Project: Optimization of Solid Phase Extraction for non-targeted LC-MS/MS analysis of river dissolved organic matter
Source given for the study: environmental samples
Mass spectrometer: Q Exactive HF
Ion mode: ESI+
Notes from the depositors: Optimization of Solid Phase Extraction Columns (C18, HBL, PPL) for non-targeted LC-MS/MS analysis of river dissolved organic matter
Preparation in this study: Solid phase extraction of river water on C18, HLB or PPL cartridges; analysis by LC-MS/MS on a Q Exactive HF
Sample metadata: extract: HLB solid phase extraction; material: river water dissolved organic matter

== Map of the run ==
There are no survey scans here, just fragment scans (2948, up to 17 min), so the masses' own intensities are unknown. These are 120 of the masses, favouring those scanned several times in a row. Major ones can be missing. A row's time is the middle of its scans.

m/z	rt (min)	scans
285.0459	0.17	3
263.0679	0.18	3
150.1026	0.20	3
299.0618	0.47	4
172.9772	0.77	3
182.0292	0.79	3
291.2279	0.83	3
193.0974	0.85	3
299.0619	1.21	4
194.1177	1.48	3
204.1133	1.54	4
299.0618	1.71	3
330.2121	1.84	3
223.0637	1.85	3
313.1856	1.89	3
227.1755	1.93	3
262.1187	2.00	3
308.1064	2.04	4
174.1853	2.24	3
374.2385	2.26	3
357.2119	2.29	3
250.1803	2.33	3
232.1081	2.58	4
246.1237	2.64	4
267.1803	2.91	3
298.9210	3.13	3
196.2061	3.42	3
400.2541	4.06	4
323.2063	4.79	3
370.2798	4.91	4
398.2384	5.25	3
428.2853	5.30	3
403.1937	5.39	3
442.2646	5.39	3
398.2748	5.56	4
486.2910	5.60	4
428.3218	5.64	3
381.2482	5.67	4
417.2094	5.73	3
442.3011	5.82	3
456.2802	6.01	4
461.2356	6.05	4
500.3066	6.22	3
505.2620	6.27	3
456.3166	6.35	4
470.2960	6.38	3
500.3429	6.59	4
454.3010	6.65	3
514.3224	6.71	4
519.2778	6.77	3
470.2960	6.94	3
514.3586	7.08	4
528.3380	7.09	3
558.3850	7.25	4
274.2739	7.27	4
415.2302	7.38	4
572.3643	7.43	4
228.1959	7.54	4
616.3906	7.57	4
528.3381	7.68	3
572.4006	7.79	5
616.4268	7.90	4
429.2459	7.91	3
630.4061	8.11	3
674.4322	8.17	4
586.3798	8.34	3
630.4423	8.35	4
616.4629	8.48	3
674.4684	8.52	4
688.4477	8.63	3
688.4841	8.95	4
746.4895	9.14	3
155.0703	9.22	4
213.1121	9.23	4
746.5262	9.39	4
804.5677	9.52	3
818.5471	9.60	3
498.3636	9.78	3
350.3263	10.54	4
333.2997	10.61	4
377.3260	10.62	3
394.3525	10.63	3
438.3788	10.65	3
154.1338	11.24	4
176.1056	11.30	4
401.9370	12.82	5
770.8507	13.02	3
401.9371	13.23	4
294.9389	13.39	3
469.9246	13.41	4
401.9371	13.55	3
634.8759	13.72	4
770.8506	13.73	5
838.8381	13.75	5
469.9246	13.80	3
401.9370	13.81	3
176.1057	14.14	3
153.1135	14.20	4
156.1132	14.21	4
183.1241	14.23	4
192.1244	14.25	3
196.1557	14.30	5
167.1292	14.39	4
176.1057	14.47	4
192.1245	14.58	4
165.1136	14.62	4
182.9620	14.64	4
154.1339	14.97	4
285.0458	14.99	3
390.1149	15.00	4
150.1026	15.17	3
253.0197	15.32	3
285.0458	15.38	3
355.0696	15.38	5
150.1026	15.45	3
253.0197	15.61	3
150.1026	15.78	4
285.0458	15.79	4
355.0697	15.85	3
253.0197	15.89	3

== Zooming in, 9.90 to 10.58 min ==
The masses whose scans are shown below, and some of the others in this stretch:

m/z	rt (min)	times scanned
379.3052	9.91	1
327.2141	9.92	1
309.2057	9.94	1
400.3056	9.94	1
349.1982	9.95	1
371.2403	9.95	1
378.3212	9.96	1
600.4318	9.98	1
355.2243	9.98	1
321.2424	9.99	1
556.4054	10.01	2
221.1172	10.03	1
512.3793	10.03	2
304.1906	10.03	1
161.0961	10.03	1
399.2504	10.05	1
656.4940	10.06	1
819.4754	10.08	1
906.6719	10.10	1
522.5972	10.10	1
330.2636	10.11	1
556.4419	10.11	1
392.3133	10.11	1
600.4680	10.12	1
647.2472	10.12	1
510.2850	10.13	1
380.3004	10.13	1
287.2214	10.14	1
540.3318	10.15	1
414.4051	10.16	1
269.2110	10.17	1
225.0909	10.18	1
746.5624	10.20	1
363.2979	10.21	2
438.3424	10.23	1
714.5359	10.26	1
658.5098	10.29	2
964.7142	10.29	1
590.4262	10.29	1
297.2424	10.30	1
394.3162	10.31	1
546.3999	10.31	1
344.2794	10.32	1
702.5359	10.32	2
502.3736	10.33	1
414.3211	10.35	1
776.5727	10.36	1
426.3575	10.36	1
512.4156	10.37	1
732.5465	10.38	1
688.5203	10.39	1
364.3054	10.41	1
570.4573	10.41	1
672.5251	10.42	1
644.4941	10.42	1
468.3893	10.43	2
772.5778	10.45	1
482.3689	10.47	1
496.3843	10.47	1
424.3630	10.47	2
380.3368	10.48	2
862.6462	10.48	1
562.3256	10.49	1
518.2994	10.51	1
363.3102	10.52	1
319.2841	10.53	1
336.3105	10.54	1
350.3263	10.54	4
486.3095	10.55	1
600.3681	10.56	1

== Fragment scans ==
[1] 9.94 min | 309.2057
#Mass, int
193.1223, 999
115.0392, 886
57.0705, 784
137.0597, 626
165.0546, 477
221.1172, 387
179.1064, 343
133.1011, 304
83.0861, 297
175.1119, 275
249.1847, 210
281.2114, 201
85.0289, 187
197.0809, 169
The ion is C18H29O4+.
Peak formulas, by exact mass: m/z 57.0705 C4H9+ | m/z 83.0861 C6H11+ | m/z 85.0289 C4H5O2+ | m/z 115.0392 C5H7O3+ | m/z 133.1011 C10H13+ | m/z 137.0597 C8H9O2+ | m/z 165.0546 C9H9O3+ | m/z 175.1119 C12H15O+ | m/z 179.1064 C11H15O2+ | m/z 193.1223 C12H17O2+ | m/z 197.0809 C10H13O4+ | m/z 221.1172 C13H17O3+ (loss of C5H12O) | m/z 249.1847 C16H25O2+ (loss of C2H4O2) | m/z 281.2114 C17H29O3+ (loss of CO)

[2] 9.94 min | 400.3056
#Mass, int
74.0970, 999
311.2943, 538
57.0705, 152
Tentative composition C22H42NO5+.
Ranked candidates for C22H41NO5 [M+H]+: 2-[carboxymethyl(octadecanoyl)amino]acetic acid, CCCCCCCCCCCCCCCCCC(=O)N(CC(=O)O)CC(=O)O, p=0.24 | not listed, p=0.76
Peak formulas, by exact mass: m/z 57.0705 C4H9+ | m/z 74.0970 C4H12N+ | m/z 311.2943 C20H39O2+ (loss of C2H3NO3)

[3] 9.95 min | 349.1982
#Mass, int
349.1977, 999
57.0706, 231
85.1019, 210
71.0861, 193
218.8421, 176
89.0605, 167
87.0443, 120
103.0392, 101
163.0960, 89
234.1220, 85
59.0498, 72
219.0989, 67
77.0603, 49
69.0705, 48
Fragments with one fitting formula: 103.0392 C4H7O3+, 87.0443 C4H7O2+, 77.0603 C3H9O2+, 71.0861 C5H11+, 69.0705 C5H9+, 59.0498 C3H7O+.

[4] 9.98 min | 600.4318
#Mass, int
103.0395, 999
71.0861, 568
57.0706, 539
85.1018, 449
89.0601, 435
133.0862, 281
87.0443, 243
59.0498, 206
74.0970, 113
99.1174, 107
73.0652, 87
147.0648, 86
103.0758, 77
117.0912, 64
Likely formula C29H58O11 ([M+NH4]+, ion C29H62NO11+).
Ranked candidates for C29H58O11 [M+NH4]+: CCCCCCCCCCCOCCOCCOCCOCCOCCOCCOCCOCCOCC(=O)O (in silico), p=0.19 | not listed, p=0.81
Peak formulas, by exact mass: m/z 57.0706 C4H9+ | m/z 59.0498 C3H7O+ | m/z 71.0861 C5H11+ | m/z 73.0652 C4H9O+ | m/z 85.1018 C6H13+ | m/z 87.0443 C4H7O2+ | m/z 89.0601 C4H9O2+ | m/z 99.1174 C7H15+ | m/z 103.0395 C4H7O3+ | m/z 103.0758 C5H11O2+ | m/z 117.0912 C6H13O2+ | m/z 133.0862 C6H13O3+ | m/z 147.0648 C6H11O4+

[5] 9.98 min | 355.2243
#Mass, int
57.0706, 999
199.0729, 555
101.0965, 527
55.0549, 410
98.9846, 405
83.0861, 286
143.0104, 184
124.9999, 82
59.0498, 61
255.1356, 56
Likely formula C16H35O6P ([M+H]+, ion C16H36O6P+).
Ranked candidates for C16H35O6P [M+H]+: CCCCOCCOP(=O)(OCCCC)OCCOCCCC (in silico), p=0.22 | not listed, p=0.78
Peak formulas, by exact mass: m/z 55.0549 C4H7+ | m/z 57.0706 C4H9+ | m/z 59.0498 C3H7O+ | m/z 83.0861 C6H11+ | m/z 98.9846 H4O4P+ | m/z 101.0965 C6H13O+ | m/z 124.9999 C2H6O4P+ | m/z 143.0104 C2H8O5P+ | m/z 199.0729 C6H16O5P+ | m/z 255.1356 C10H24O5P+

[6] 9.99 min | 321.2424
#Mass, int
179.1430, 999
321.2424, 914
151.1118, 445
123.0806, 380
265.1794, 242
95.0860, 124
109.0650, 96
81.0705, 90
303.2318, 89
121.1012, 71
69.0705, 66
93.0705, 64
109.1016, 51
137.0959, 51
The ion is C20H33O3+.
Peak formulas, by exact mass: m/z 69.0705 C5H9+ | m/z 81.0705 C6H9+ | m/z 93.0705 C7H9+ | m/z 95.0860 C7H11+ | m/z 109.0650 C7H9O+ | m/z 109.1016 C8H13+ | m/z 121.1012 C9H13+ | m/z 123.0806 C8H11O+ | m/z 137.0959 C9H13O+ | m/z 151.1118 C10H15O+ | m/z 179.1430 C12H19O+ | m/z 265.1794 C16H25O3+ (loss of C4H8) | m/z 303.2318 C20H31O2+ (loss of H2O) | m/z 321.2424 C20H33O3+ (precursor)

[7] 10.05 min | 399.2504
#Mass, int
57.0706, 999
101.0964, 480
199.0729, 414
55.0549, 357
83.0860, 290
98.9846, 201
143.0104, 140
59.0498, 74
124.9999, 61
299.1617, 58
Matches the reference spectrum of Tri(butoxyethyl)phosphate. Formula C18H39O7P, ion [M+H]+, structure CCCCOCCOP(=O)(OCCOCCCC)OCCOCCCC. Regioisomers cannot be ruled out by MS2.
Peak formulas, by exact mass: m/z 55.0549 C4H7+ | m/z 57.0706 C4H9+ | m/z 59.0498 C3H7O+ | m/z 83.0860 C6H11+ | m/z 98.9846 H4O4P+ | m/z 101.0964 C6H13O+ | m/z 124.9999 C2H6O4P+ | m/z 143.0104 C2H8O5P+ | m/z 199.0729 C6H16O5P+ | m/z 299.1617 C12H28O6P+

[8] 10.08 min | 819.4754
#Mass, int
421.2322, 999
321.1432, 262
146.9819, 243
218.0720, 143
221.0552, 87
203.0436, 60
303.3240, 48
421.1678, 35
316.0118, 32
Appears at about the same time as scan 7, and together they fit one molecule, C18H39O7P, as [M+H]+ there and [2M+Na]+ here. So this ion is probably C36H78NaO14P2+.
Peak formulas, by exact mass: m/z 221.0552 C6H15NaO5P+ | m/z 421.2322 C18H39NaO7P+

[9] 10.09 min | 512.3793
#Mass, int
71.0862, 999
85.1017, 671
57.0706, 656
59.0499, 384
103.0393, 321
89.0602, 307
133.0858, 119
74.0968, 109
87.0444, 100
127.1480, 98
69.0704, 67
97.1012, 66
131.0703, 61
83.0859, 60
Likely formula C25H50O9 ([M+NH4]+, ion C25H54NO9+). Likely class: Carboxylic acids and derivatives.
Peak formulas, by exact mass: m/z 57.0706 C4H9+ | m/z 59.0499 C3H7O+ | m/z 69.0704 C5H9+ | m/z 71.0862 C5H11+ | m/z 83.0859 C6H11+ | m/z 85.1017 C6H13+ | m/z 87.0444 C4H7O2+ | m/z 89.0602 C4H9O2+ | m/z 97.1012 C7H13+ | m/z 103.0393 C4H7O3+ | m/z 127.1480 C9H19+ | m/z 131.0703 C6H11O3+ | m/z 133.0858 C6H13O3+

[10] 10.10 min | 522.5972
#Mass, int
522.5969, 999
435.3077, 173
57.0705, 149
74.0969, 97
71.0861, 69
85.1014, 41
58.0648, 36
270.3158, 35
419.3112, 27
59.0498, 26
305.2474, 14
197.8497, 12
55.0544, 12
The ion is C36H76N+.
Peak formulas, by exact mass: m/z 55.0544 C4H7+ | m/z 57.0705 C4H9+ | m/z 58.0648 C3H8N+ | m/z 71.0861 C5H11+ | m/z 74.0969 C4H12N+ | m/z 85.1014 C6H13+ | m/z 270.3158 C18H40N+ | m/z 522.5969 C36H76N+ (precursor)

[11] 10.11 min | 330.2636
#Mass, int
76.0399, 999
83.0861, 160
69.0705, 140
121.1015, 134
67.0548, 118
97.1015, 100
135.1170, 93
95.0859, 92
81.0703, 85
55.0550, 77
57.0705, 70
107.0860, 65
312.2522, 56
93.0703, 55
Level 2: 3-hydroxyhexadecanoyl glycine | C18H35NO4 | [M+H]+ | CCCCCCCCCCCCCC(O)CC(=O)NCC(=O)O Chain isomers are possible.
Peak formulas, by exact mass: m/z 55.0550 C4H7+ | m/z 57.0705 C4H9+ | m/z 67.0548 C5H7+ | m/z 69.0705 C5H9+ | m/z 76.0399 C2H6NO2+ | m/z 81.0703 C6H9+ | m/z 83.0861 C6H11+ | m/z 93.0703 C7H9+ | m/z 95.0859 C7H11+ | m/z 97.1015 C7H13+ | m/z 107.0860 C8H11+ | m/z 121.1015 C9H13+ | m/z 135.1170 C10H15+

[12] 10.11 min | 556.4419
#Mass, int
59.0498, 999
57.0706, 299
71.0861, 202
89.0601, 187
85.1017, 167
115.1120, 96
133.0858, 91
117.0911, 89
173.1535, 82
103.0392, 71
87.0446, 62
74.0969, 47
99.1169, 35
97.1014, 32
Likely formula C28H58O9 ([M+NH4]+, ion C28H62NO9+).
Ranked candidates for C28H58O9 [M+NH4]+: CCCCOCC(C)OCC(C)OCC(C)OCC(C)OCC(C)OCC(C)OCC(C)OCC(C)O, p=0.49 | CCCCOC(C)COC(C)COC(C)COC(C)COC(C)COC(C)COC(C)COC(C)CO, p=0.08 | not listed, p=0.43
Peak formulas, by exact mass: m/z 57.0706 C4H9+ | m/z 59.0498 C3H7O+ | m/z 71.0861 C5H11+ | m/z 85.1017 C6H13+ | m/z 87.0446 C4H7O2+ | m/z 89.0601 C4H9O2+ | m/z 103.0392 C4H7O3+ | m/z 115.1120 C7H15O+ | m/z 117.0911 C6H13O2+ | m/z 133.0858 C6H13O3+ | m/z 173.1535 C10H21O2+

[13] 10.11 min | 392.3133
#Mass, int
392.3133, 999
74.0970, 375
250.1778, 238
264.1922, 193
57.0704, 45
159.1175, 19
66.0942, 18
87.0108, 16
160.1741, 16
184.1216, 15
The ion is C22H43NNaO3+. This ion alone may not settle the call.
Peak formulas, by exact mass: m/z 57.0704 C4H9+ | m/z 74.0970 C4H12N+ | m/z 159.1175 C12H15+ | m/z 250.1778 C13H25NNaO2+ | m/z 392.3133 C22H43NNaO3+ (precursor)

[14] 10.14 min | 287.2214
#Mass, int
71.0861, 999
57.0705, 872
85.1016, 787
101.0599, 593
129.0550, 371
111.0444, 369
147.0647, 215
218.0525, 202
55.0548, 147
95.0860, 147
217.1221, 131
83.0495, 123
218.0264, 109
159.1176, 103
Likely formula C16H30O4 ([M+H]+, ion C16H31O4+).
Peak formulas, by exact mass: m/z 55.0548 C4H7+ | m/z 57.0705 C4H9+ | m/z 71.0861 C5H11+ | m/z 83.0495 C5H7O+ | m/z 85.1016 C6H13+ | m/z 95.0860 C7H11+ | m/z 101.0599 C5H9O2+ | m/z 111.0444 C6H7O2+ | m/z 129.0550 C6H9O3+ | m/z 147.0647 C6H11O4+

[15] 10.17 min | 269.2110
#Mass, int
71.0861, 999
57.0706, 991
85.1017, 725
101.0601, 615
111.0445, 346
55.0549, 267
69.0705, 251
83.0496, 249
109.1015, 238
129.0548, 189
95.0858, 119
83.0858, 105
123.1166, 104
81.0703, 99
Elutes with scan 14, and the two masses fit one molecule, C16H30O4, as [M+H]+ there and [M+H-H2O]+ here. So this ion is probably C16H29O3+.
Peak formulas, by exact mass: m/z 55.0549 C4H7+ | m/z 57.0706 C4H9+ | m/z 69.0705 C5H9+ | m/z 71.0861 C5H11+ | m/z 81.0703 C6H9+ | m/z 83.0496 C5H7O+ | m/z 83.0858 C6H11+ | m/z 85.1017 C6H13+ | m/z 95.0858 C7H11+ | m/z 101.0601 C5H9O2+ | m/z 109.1015 C8H13+ | m/z 111.0445 C6H7O2+ | m/z 123.1166 C9H15+ | m/z 129.0548 C6H9O3+

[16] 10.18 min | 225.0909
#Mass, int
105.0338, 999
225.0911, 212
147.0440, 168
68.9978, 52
The ion is C15H13O2+.
Peak formulas, by exact mass: m/z 68.9978 C3HO2+ | m/z 105.0338 C7H5O+ | m/z 147.0440 C9H7O2+ (loss of C6H6) | m/z 225.0911 C15H13O2+ (precursor)

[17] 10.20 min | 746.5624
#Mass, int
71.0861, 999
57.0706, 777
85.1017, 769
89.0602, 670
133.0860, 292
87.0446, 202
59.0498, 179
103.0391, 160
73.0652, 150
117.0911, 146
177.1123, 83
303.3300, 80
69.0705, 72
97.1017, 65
Likely formula C37H76O13 ([M+NH4]+, ion C37H80NO13+).
Peak formulas, by exact mass: m/z 57.0706 C4H9+ | m/z 59.0498 C3H7O+ | m/z 69.0705 C5H9+ | m/z 71.0861 C5H11+ | m/z 73.0652 C4H9O+ | m/z 85.1017 C6H13+ | m/z 87.0446 C4H7O2+ | m/z 89.0602 C4H9O2+ | m/z 97.1017 C7H13+ | m/z 103.0391 C4H7O3+ | m/z 117.0911 C6H13O2+ | m/z 133.0860 C6H13O3+ | m/z 177.1123 C8H17O4+

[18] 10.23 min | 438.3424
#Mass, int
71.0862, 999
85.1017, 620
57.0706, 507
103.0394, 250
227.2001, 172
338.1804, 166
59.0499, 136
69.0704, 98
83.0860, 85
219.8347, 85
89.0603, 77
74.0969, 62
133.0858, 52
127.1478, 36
Likely formula C22H44O7 ([M+NH4]+, ion C22H48NO7+).
Peak formulas, by exact mass: m/z 57.0706 C4H9+ | m/z 59.0499 C3H7O+ | m/z 69.0704 C5H9+ | m/z 71.0862 C5H11+ | m/z 83.0860 C6H11+ | m/z 85.1017 C6H13+ | m/z 89.0603 C4H9O2+ | m/z 103.0394 C4H7O3+ | m/z 133.0858 C6H13O3+ | m/z 227.2001 C14H27O2+

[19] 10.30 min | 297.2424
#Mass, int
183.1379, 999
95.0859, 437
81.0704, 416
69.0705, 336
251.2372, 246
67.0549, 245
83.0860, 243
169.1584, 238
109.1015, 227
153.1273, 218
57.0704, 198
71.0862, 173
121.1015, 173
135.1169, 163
The ion is C18H33O3+.
Peak formulas, by exact mass: m/z 57.0704 C4H9+ | m/z 67.0549 C5H7+ | m/z 69.0705 C5H9+ | m/z 71.0862 C5H11+ | m/z 81.0704 C6H9+ | m/z 83.0860 C6H11+ | m/z 95.0859 C7H11+ | m/z 109.1015 C8H13+ | m/z 121.1015 C9H13+ | m/z 135.1169 C10H15+ | m/z 153.1273 C10H17O+ | m/z 169.1584 C11H21O+ | m/z 183.1379 C11H19O2+ | m/z 251.2372 C17H31O+ (loss of CH2O2)

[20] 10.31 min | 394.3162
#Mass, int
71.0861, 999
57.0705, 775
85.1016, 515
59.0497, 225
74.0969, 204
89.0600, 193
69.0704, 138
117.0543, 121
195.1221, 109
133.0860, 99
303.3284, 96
The ion is C20H44NO6+.
Peak formulas, by exact mass: m/z 57.0705 C4H9+ | m/z 59.0497 C3H7O+ | m/z 69.0704 C5H9+ | m/z 71.0861 C5H11+ | m/z 85.1016 C6H13+ | m/z 89.0600 C4H9O2+ | m/z 117.0543 C5H9O3+ | m/z 133.0860 C6H13O3+ | m/z 195.1221 C8H19O5+

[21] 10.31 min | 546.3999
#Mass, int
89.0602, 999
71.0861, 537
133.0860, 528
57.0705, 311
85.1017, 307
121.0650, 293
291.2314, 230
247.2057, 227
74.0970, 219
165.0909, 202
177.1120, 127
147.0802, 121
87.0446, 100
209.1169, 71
The ion is C29H56NO8+.
Peak formulas, by exact mass: m/z 57.0705 C4H9+ | m/z 71.0861 C5H11+ | m/z 85.1017 C6H13+ | m/z 87.0446 C4H7O2+ | m/z 121.0650 C8H9O+ | m/z 147.0802 C10H11O+ | m/z 165.0909 C10H13O2+ | m/z 209.1169 C12H17O3+ | m/z 247.2057 C17H27O+ | m/z 291.2314 C19H31O2+

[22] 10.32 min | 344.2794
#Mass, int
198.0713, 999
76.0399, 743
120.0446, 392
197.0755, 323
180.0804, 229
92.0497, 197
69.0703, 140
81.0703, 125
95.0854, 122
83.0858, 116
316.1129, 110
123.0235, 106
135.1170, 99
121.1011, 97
Tentative composition C19H38NO4+.
Peak formulas, by exact mass: m/z 69.0703 C5H9+ | m/z 76.0399 C2H6NO2+ | m/z 81.0703 C6H9+ | m/z 83.0858 C6H11+ | m/z 92.0497 C6H6N+ | m/z 95.0854 C7H11+ | m/z 120.0446 C7H6NO+ | m/z 121.1011 C9H13+ | m/z 135.1170 C10H15+

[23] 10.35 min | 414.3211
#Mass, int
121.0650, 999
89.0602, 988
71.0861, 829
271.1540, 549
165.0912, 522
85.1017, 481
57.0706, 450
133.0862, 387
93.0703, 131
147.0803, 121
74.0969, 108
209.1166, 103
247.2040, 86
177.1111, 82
The ion is C23H44NO5+.
Peak formulas, by exact mass: m/z 57.0706 C4H9+ | m/z 71.0861 C5H11+ | m/z 85.1017 C6H13+ | m/z 93.0703 C7H9+ | m/z 121.0650 C8H9O+ | m/z 147.0803 C10H11O+ | m/z 165.0912 C10H13O2+ | m/z 209.1166 C12H17O3+ | m/z 271.1540 C14H23O5+

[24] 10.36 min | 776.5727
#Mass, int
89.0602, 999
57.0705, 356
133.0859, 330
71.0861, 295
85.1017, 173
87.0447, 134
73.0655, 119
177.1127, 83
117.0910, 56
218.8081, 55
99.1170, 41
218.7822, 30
Likely formula C38H78O14 ([M+NH4]+, ion C38H82NO14+).
Ranked candidates for C38H78O14 [M+NH4]+: CCCCCCCCCCCCOCCOCCOCCOCCOCCOCCOCCOCCOCCOCCOCCOCCOCCO, p=0.47 | not listed, p=0.53
Peak formulas, by exact mass: m/z 57.0705 C4H9+ | m/z 71.0861 C5H11+ | m/z 73.0655 C4H9O+ | m/z 85.1017 C6H13+ | m/z 87.0447 C4H7O2+ | m/z 89.0602 C4H9O2+ | m/z 99.1170 C7H15+ | m/z 117.0910 C6H13O2+ | m/z 133.0859 C6H13O3+ | m/z 177.1127 C8H17O4+

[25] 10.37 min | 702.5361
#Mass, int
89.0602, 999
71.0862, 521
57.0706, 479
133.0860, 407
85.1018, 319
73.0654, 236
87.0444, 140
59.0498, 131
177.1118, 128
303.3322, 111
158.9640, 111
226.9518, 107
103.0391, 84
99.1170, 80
Likely formula C35H72O12 ([M+NH4]+, ion C35H76NO12+). Likely class: Organooxygen compounds.
Peak formulas, by exact mass: m/z 57.0706 C4H9+ | m/z 59.0498 C3H7O+ | m/z 71.0862 C5H11+ | m/z 73.0654 C4H9O+ | m/z 85.1018 C6H13+ | m/z 87.0444 C4H7O2+ | m/z 89.0602 C4H9O2+ | m/z 99.1170 C7H15+ | m/z 103.0391 C4H7O3+ | m/z 133.0860 C6H13O3+ | m/z 177.1118 C8H17O4+

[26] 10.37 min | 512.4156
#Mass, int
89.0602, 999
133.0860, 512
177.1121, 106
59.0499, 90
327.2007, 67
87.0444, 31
Likely formula C26H54O8 ([M+NH4]+, ion C26H58NO8+).
Peak formulas, by exact mass: m/z 59.0499 C3H7O+ | m/z 89.0602 C4H9O2+ | m/z 133.0860 C6H13O3+ | m/z 177.1121 C8H17O4+

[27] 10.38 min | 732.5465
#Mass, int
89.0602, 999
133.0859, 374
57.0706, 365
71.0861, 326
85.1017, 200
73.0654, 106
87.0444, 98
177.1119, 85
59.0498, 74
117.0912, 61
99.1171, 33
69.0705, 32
Likely formula C36H74O13 ([M+NH4]+, ion C36H78NO13+). Likely class: Organooxygen compounds.
Ranked candidates for C36H74O13 [M+NH4]+: CCCCCCCCCCCCOCCOCCOCCOCCOCCOCCOCCOCCOCCOCCOCCOCCO, p=0.46 | not listed, p=0.54
Peak formulas, by exact mass: m/z 57.0706 C4H9+ | m/z 59.0498 C3H7O+ | m/z 71.0861 C5H11+ | m/z 73.0654 C4H9O+ | m/z 85.1017 C6H13+ | m/z 87.0444 C4H7O2+ | m/z 89.0602 C4H9O2+ | m/z 117.0912 C6H13O2+ | m/z 133.0859 C6H13O3+ | m/z 177.1119 C8H17O4+

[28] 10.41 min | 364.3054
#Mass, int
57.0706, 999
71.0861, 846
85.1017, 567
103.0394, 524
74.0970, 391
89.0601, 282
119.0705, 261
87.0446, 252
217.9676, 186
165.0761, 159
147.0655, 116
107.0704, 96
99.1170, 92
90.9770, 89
The ion is C19H42NO5+.
Peak formulas, by exact mass: m/z 57.0706 C4H9+ | m/z 71.0861 C5H11+ | m/z 85.1017 C6H13+ | m/z 87.0446 C4H7O2+ | m/z 99.1170 C7H15+ | m/z 103.0394 C4H7O3+ | m/z 107.0704 C4H11O3+ | m/z 119.0705 C5H11O3+ | m/z 147.0655 C6H11O4+ | m/z 165.0761 C6H13O5+

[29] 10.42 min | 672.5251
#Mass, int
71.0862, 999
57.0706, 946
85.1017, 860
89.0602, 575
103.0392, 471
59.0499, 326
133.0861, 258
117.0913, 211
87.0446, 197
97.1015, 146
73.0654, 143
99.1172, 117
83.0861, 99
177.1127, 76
Likely formula C34H70O11 ([M+NH4]+, ion C34H74NO11+).
Ranked candidates for C34H70O11 [M+NH4]+: CCCCCCCCCCOCC(C)OCC(C)OCC(C)OCC(C)OCCOCCOCCOCCOCCOCCO (in silico), p=0.15 | not listed, p=0.85
Peak formulas, by exact mass: m/z 57.0706 C4H9+ | m/z 59.0499 C3H7O+ | m/z 71.0862 C5H11+ | m/z 73.0654 C4H9O+ | m/z 83.0861 C6H11+ | m/z 85.1017 C6H13+ | m/z 87.0446 C4H7O2+ | m/z 89.0602 C4H9O2+ | m/z 97.1015 C7H13+ | m/z 99.1172 C7H15+ | m/z 103.0392 C4H7O3+ | m/z 117.0913 C6H13O2+ | m/z 133.0861 C6H13O3+ | m/z 177.1127 C8H17O4+

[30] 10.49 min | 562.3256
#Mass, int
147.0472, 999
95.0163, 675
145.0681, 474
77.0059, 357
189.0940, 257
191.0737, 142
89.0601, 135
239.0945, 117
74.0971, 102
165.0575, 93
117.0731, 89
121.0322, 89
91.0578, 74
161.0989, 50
Fragments with one fitting formula: 89.0601 C4H9O2+, 74.0971 C4H12N+.

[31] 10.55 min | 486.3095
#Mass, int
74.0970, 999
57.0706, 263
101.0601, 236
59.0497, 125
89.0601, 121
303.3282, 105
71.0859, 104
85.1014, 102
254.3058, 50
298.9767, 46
Fragments with one fitting formula: 101.0601 C5H9O2+, 89.0601 C4H9O2+, 85.1014 C6H13+, 74.0970 C4H12N+, 71.0859 C5H11+, 59.0497 C3H7O+. Ranked ion formulas (unconfirmed): C22H48NO8S+ 0.14.

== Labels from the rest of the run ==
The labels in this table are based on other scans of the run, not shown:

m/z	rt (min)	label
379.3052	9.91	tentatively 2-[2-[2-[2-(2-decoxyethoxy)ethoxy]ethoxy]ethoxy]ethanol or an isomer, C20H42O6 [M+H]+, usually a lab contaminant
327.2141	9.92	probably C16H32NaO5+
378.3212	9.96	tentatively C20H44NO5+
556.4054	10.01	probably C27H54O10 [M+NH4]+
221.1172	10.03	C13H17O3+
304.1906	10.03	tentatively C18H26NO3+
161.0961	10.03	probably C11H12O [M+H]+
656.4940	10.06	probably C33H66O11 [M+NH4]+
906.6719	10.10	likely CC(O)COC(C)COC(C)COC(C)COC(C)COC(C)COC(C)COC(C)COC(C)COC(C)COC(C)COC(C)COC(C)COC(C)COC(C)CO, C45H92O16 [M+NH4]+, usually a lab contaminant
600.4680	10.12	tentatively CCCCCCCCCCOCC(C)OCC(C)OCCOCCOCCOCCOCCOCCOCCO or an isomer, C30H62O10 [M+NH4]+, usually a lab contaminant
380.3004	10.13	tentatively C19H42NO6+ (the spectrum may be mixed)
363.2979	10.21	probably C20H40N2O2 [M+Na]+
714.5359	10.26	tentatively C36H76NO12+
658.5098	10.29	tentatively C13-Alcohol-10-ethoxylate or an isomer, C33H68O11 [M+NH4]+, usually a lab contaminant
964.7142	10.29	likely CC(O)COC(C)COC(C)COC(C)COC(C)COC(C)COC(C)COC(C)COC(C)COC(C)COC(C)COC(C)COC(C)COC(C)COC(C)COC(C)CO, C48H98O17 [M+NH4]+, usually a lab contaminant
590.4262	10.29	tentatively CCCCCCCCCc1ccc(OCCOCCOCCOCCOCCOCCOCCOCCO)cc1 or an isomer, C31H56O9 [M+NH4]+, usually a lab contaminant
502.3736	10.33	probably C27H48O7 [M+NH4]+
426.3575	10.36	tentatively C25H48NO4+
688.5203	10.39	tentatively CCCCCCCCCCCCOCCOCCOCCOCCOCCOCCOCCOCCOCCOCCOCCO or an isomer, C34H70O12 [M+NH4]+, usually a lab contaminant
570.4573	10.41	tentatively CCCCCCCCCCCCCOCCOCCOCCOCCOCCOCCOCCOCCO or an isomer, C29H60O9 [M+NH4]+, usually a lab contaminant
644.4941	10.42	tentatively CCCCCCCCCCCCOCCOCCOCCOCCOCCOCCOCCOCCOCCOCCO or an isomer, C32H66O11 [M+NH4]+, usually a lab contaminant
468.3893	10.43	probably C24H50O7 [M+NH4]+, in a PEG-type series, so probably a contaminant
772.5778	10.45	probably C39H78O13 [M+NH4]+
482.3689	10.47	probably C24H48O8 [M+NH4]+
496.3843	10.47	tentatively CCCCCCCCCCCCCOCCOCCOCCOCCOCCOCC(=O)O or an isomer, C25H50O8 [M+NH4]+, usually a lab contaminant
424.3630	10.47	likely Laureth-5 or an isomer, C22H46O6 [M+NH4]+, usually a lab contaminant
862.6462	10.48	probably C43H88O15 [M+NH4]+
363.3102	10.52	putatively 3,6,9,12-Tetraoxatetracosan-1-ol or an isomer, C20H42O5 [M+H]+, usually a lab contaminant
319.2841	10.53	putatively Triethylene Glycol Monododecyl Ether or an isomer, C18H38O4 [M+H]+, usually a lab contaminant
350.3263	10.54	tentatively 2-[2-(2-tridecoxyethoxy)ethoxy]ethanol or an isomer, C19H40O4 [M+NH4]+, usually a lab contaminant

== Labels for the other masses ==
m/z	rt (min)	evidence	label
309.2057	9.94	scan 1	C18H29O4+
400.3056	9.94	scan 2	tentatively C22H42NO5+
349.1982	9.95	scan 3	unassigned
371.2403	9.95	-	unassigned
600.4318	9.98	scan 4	probably C29H58O11 [M+NH4]+
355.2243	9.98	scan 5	probably C16H35O6P [M+H]+
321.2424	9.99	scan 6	C20H33O3+
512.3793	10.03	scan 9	probably C25H50O9 [M+NH4]+
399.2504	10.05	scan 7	putatively Tri(butoxyethyl)phosphate, C18H39O7P [M+H]+, usually a lab contaminant
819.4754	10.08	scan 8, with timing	probably [2M+Na]+ of the molecule that gives 399.2504 (putatively Tri(butoxyethyl)phosphate), usually a lab contaminant
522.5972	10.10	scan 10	C36H76N+
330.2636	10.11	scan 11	putatively 3-hydroxyhexadecanoyl glycine or an isomer, C18H35NO4 [M+H]+
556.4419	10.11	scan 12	probably C28H58O9 [M+NH4]+, in a PEG-type series, so probably a contaminant
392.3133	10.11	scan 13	probably C22H43NNaO3+
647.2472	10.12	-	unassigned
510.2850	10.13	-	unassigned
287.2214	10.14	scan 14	probably C16H30O4 [M+H]+
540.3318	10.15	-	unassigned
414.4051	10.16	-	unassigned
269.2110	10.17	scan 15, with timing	probably [M+H-H2O]+ of the molecule that gives 287.2214 (C16H30O4)
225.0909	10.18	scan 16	C15H13O2+
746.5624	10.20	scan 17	probably C37H76O13 [M+NH4]+
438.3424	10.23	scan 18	probably C22H44O7 [M+NH4]+
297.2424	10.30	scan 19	C18H33O3+
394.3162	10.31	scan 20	C20H44NO6+
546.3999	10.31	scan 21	C29H56NO8+
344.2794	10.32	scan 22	tentatively C19H38NO4+
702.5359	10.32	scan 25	probably C35H72O12 [M+NH4]+
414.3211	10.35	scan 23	C23H44NO5+
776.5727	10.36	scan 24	probably C38H78O14 [M+NH4]+, in a PEG-type series, so probably a contaminant
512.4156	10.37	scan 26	probably C26H54O8 [M+NH4]+, in a PEG-type series, so probably a contaminant
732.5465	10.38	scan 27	probably C36H74O13 [M+NH4]+, in a PEG-type series, so probably a contaminant
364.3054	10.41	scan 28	C19H42NO5+
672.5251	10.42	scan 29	probably C34H70O11 [M+NH4]+
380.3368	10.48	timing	probably [M+NH4]+ of the molecule that gives 363.3102 (putatively 3,6,9,12-Tetraoxatetracosan-1-ol or an isomer), usually a lab contaminant
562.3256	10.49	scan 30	unassigned
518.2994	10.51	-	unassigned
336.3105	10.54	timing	probably [M+NH4]+ of the molecule that gives 319.2841 (putatively Triethylene Glycol Monododecyl Ether or an isomer), usually a lab contaminant
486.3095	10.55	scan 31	unassigned
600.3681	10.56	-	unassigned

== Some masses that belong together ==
- At 10.05 min, 2 masses probably come from one molecule, putatively Tri(butoxyethyl)phosphate (C18H39O7P), usually a lab contaminant: 399.2504 [M+H]+ and 819.4754 [2M+Na]+.
- At 10.14 min, 2 masses probably come from one molecule, C16H30O4: 287.2214 [M+H]+ and 269.2110 [M+H-H2O]+.
- At 10.52 min, 2 masses probably come from one molecule, putatively 3,6,9,12-Tetraoxatetracosan-1-ol or an isomer (C20H42O5), usually a lab contaminant: 363.3102 [M+H]+ and 380.3368 [M+NH4]+.
- At 10.53 min, 2 masses probably come from one molecule, putatively Triethylene Glycol Monododecyl Ether or an isomer (C18H38O4), usually a lab contaminant: 319.2841 [M+H]+ and 336.3105 [M+NH4]+.